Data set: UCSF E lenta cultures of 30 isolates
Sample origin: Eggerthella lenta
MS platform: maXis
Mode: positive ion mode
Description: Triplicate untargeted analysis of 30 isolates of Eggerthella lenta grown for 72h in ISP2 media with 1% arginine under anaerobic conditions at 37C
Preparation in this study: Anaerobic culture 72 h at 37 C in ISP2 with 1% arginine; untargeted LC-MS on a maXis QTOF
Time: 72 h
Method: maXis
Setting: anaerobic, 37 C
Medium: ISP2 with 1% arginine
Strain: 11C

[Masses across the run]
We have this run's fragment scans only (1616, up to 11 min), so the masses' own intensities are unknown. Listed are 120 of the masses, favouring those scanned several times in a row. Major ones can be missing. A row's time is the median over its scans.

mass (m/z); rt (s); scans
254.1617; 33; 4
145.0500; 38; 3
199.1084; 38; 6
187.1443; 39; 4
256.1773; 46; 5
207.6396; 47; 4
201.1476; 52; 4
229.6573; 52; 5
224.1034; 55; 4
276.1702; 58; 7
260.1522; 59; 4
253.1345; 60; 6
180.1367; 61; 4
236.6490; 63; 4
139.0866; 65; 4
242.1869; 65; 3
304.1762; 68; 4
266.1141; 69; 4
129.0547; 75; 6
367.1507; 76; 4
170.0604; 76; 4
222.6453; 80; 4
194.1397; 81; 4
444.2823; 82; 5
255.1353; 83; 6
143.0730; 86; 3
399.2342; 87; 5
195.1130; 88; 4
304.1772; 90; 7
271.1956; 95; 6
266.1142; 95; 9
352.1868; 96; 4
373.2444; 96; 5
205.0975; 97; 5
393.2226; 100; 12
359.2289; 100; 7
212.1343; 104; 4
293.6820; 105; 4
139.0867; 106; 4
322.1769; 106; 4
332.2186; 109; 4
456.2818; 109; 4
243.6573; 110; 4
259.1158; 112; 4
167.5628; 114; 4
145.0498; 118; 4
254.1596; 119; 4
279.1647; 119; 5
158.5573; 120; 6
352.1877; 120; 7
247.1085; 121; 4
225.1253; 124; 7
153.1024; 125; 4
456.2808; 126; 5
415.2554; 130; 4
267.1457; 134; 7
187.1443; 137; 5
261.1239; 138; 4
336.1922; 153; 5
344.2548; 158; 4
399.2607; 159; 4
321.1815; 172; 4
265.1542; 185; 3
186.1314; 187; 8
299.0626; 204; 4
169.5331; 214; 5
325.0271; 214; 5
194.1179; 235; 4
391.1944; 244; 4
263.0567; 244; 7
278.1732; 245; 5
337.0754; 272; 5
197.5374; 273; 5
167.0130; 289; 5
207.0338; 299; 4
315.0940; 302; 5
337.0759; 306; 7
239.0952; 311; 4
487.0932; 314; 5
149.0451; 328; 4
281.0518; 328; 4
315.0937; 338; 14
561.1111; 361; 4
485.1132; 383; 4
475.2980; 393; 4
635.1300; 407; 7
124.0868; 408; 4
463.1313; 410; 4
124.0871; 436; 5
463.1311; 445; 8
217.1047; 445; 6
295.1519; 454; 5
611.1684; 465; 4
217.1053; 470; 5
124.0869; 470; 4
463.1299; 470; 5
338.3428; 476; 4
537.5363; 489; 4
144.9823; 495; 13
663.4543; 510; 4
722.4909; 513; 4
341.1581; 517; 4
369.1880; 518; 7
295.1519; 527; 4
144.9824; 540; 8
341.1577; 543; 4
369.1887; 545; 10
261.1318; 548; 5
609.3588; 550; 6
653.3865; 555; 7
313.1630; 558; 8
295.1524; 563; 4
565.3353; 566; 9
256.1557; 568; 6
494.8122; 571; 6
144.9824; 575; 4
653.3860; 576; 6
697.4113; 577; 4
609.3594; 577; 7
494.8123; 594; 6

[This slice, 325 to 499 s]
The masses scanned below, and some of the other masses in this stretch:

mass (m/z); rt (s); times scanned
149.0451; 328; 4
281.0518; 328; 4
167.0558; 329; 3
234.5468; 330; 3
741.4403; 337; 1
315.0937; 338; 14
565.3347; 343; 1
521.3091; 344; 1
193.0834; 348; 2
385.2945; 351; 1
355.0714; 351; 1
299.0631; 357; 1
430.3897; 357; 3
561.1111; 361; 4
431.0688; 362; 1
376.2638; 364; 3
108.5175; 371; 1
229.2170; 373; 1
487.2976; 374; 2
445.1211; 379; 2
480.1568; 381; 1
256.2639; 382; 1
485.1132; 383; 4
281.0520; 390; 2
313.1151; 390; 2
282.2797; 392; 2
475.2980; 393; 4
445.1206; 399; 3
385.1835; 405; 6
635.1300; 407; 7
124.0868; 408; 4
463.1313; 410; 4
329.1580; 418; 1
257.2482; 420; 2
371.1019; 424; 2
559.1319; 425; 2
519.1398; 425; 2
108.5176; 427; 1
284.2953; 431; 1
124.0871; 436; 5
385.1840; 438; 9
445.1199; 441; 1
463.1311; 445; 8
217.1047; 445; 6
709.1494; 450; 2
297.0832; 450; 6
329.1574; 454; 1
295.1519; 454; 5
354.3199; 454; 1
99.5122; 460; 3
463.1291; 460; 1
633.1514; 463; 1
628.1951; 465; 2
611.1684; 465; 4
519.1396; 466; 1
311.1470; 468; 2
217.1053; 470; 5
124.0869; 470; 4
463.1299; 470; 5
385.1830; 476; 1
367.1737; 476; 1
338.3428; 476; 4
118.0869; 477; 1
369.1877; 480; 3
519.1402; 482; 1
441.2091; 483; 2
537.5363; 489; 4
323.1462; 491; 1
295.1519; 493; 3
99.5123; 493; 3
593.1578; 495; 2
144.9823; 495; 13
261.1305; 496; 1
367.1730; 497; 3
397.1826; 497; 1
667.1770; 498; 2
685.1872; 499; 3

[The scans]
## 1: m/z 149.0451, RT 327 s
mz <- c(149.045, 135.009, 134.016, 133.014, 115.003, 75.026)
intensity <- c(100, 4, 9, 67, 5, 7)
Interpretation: Tentative composition C5H9O5+. This scan alone may not settle the call. Confidence 0.89.
Annotated peaks:
  149.045: precursor
  133.014: C4H5O5+ (CH4 lost)
  115.003: C4H3O4+

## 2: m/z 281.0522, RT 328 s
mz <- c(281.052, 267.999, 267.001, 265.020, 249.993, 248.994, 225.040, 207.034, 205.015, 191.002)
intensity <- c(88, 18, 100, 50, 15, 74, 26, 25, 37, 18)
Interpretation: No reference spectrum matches. No confident formula.

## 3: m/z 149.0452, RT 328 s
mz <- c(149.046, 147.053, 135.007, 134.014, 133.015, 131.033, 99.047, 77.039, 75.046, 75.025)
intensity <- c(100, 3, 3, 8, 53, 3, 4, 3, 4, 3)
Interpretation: Ion formula C5H9O5+; adduct and structure open. This scan alone may not settle the call.

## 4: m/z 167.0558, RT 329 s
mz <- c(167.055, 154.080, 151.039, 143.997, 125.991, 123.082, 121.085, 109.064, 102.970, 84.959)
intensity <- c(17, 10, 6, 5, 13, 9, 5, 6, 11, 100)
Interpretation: Likely siloxane background ion. This scan alone may not settle the call. Confidence 0.93.

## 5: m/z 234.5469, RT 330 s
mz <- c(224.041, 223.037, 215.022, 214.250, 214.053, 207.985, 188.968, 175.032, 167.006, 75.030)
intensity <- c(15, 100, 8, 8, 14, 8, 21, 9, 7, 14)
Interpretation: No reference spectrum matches. No confident formula.

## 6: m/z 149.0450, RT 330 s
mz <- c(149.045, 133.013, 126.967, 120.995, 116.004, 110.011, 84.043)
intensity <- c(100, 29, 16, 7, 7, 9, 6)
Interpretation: Tentative composition C5H9O5+.

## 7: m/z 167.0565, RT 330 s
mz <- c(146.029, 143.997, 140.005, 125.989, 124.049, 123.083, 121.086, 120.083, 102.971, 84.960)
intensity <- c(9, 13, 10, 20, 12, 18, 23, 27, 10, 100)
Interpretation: Likely siloxane background ion. This scan alone may not settle the call. Confidence 0.93.

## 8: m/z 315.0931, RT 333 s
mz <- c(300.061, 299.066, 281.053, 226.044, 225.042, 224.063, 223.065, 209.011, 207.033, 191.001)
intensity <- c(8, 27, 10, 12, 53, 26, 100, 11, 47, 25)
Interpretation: Likely siloxane background ion. Confidence 0.95.

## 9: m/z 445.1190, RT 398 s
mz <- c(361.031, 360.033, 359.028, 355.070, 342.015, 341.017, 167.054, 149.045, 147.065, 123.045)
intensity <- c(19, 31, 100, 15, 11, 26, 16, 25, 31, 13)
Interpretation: Likely siloxane background ion. Confidence 0.57.

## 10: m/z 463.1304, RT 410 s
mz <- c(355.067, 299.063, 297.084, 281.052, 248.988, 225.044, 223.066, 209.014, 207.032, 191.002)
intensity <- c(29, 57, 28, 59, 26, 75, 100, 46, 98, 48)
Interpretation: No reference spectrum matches. No confident formula.

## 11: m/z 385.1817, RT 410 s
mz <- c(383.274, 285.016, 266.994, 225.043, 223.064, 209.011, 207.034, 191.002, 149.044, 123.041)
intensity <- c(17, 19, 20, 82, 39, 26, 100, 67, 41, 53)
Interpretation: Likely siloxane background ion. This scan alone may not settle the call. Confidence 0.93.

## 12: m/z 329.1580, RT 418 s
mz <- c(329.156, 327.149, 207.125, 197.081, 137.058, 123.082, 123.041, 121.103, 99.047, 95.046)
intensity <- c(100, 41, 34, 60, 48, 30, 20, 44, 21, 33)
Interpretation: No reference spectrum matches. No confident formula.

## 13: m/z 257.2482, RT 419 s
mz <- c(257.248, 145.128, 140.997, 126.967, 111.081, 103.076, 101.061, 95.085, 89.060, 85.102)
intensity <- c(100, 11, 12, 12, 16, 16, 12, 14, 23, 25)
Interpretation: Ion formula C16H33O2+; adduct and structure open.

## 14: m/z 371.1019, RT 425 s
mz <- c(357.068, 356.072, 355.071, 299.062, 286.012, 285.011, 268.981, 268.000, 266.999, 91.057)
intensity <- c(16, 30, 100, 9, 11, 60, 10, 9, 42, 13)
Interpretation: Likely siloxane background ion. Confidence 0.95.

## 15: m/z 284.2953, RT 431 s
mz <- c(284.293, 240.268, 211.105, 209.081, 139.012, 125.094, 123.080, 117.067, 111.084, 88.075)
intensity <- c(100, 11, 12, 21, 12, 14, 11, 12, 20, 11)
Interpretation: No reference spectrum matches. No confident formula.

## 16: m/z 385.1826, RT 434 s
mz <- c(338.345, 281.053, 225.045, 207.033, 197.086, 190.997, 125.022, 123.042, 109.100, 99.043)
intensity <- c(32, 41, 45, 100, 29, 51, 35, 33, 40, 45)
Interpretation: Likely siloxane background ion. This scan alone may not settle the call. Confidence 0.93.

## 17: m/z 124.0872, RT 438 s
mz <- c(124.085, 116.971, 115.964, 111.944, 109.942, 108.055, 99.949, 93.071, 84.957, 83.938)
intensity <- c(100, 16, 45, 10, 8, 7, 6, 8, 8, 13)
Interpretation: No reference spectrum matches. No confident formula. Small ions: 108.055 C5H6N3+.

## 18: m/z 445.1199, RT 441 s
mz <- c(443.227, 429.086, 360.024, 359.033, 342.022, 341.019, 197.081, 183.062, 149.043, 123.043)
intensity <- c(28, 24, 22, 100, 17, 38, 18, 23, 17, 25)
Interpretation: Tentative composition C20H26KN2O5S+. This scan alone may not settle the call.

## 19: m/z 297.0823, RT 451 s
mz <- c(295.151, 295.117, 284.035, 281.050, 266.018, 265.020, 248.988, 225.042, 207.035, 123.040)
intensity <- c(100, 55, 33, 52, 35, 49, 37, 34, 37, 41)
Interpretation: Likely siloxane background ion. Confidence 0.53.

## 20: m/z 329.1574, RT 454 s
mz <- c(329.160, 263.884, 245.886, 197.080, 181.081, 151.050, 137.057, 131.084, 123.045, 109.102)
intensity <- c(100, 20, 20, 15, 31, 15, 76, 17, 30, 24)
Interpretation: Tentative composition C14H26NaO7+. This ion alone may not settle the call.

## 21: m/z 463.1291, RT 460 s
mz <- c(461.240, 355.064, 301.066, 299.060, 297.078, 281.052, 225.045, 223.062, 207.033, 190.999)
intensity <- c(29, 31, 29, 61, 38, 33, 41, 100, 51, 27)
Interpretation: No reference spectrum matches. No confident formula.

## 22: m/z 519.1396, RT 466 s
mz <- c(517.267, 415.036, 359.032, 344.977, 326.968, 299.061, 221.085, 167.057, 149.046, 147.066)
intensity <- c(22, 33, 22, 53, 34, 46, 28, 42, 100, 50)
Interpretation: Likely siloxane background ion. Confidence 0.95.

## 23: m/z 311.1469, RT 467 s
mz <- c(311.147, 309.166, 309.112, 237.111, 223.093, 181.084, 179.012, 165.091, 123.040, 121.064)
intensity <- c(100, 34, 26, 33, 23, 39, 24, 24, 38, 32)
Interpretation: Tentative composition C14H24NaO6+. This scan alone may not settle the call.

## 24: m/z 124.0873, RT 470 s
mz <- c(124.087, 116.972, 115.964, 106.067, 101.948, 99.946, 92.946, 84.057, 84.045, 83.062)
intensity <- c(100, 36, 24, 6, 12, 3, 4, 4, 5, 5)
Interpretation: Tentative composition C6H10N3+.

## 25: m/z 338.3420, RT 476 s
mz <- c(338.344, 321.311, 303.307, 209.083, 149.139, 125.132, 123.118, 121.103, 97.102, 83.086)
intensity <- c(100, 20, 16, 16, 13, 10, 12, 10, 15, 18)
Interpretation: Ion formula C22H44NO+; adduct and structure open.

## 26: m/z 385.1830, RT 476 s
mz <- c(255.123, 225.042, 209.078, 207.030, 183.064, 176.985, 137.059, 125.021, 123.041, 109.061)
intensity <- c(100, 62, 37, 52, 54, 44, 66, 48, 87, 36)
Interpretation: Likely siloxane background ion. This scan alone may not settle the call. Confidence 0.93.

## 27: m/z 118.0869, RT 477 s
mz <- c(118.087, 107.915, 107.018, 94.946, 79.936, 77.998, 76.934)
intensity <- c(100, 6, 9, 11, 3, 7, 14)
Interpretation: Tentative composition C5H12NO2+.

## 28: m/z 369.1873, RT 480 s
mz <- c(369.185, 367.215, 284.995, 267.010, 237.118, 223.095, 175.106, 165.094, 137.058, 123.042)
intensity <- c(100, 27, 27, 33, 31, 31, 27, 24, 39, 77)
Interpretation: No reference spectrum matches. No confident formula.

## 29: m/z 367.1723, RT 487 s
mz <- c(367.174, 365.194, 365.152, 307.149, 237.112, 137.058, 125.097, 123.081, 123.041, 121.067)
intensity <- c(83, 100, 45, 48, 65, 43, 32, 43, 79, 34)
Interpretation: Tentative composition C17H28NaO7+. This spectrum alone may not be enough to confirm it.

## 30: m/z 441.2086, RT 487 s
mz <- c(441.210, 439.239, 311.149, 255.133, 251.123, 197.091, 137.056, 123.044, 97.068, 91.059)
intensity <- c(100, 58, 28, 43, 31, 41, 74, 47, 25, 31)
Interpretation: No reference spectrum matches. No confident formula.

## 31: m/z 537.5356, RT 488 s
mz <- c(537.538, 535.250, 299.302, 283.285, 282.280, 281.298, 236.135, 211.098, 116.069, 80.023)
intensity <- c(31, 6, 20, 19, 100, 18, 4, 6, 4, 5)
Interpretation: Likely formula C34H68N2O2 ([M+H]+, ion C34H69N2O2+). This scan alone may not settle the call. Confidence 0.83.
Candidates for C34H68N2O2 [M+H]+, with the chance of each:
  0.16 N-[2-(hexadecanoylamino)ethyl]hexadecanamide, CCCCCCCCCCCCCCCC(=O)NCCNC(=O)CCCCCCCCCCCCCCC
  0.05 2-hexyl-N-[2-(2-hexyldecanoylamino)ethyl]decanamide, CCCCCCCCC(CCCCCC)C(=O)NCCNC(=O)C(CCCCCC)CCCCCCCC
  0.79 none of these
Annotated peaks:
  537.538: precursor
  282.280: C18H36NO+

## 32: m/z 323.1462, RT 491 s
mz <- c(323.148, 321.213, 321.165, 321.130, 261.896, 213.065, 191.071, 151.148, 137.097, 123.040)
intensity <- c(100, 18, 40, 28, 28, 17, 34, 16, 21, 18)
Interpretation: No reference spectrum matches. No confident formula. Small ions: 151.148 C11H19+, 137.097 C9H13O+.

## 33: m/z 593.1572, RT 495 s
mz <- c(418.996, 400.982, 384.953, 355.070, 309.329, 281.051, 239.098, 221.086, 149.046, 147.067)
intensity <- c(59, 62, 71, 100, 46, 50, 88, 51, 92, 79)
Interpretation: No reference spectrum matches. No confident formula.

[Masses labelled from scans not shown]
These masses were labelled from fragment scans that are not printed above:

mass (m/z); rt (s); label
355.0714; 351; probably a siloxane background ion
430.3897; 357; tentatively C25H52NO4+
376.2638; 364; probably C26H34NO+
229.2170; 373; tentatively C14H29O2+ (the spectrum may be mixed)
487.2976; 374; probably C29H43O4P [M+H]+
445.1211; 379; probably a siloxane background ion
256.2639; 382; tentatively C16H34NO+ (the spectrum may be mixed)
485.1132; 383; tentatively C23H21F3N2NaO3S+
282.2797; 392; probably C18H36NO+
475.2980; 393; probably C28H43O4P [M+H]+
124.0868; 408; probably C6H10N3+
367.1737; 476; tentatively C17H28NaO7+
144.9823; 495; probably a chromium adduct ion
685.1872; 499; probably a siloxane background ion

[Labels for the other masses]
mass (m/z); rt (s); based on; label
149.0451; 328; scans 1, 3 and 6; tentatively C5H9O5+
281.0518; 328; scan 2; no label
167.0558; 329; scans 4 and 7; probably a siloxane background ion
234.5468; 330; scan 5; no label
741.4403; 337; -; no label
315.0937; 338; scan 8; probably a siloxane background ion
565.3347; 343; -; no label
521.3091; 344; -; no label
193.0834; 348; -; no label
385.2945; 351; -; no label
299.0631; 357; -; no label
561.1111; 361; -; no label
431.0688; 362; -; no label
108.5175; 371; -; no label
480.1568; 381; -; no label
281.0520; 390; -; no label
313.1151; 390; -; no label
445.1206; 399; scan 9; probably a siloxane background ion
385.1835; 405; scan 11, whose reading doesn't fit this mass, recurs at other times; no label (perhaps background, or a peak's tail)
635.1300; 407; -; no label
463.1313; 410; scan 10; no label
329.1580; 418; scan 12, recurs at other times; no label (perhaps background, or a peak's tail)
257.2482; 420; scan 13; probably C16H33O2+
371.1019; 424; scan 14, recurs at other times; probably a siloxane background ion (perhaps background, or a peak's tail)
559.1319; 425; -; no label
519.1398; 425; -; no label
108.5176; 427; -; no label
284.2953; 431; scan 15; no label
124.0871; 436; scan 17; no label
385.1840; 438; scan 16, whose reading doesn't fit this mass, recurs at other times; no label (perhaps background, or a peak's tail)
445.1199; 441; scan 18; tentatively C20H26KN2O5S+
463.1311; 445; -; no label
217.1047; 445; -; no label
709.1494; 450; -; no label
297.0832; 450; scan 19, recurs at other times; probably a siloxane background ion (perhaps background, or a peak's tail)
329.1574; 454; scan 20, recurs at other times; tentatively C14H26NaO7+ (perhaps background, or a peak's tail)
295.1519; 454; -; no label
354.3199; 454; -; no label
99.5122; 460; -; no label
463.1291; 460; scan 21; no label
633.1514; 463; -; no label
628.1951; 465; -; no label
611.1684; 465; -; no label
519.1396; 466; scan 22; probably a siloxane background ion
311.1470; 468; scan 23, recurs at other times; tentatively C14H24NaO6+ (perhaps background, or a peak's tail)
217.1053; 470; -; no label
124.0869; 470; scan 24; tentatively C6H10N3+
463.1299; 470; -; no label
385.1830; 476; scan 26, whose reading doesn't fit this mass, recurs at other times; no label (perhaps background, or a peak's tail)
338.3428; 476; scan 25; probably C22H44NO+
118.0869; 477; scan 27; tentatively C5H12NO2+
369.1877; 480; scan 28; no label
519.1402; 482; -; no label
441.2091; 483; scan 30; no label
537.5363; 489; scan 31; probably C34H68N2O2 [M+H]+
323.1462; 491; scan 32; no label
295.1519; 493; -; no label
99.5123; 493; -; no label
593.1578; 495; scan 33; no label
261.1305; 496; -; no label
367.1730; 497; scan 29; tentatively C17H28NaO7+
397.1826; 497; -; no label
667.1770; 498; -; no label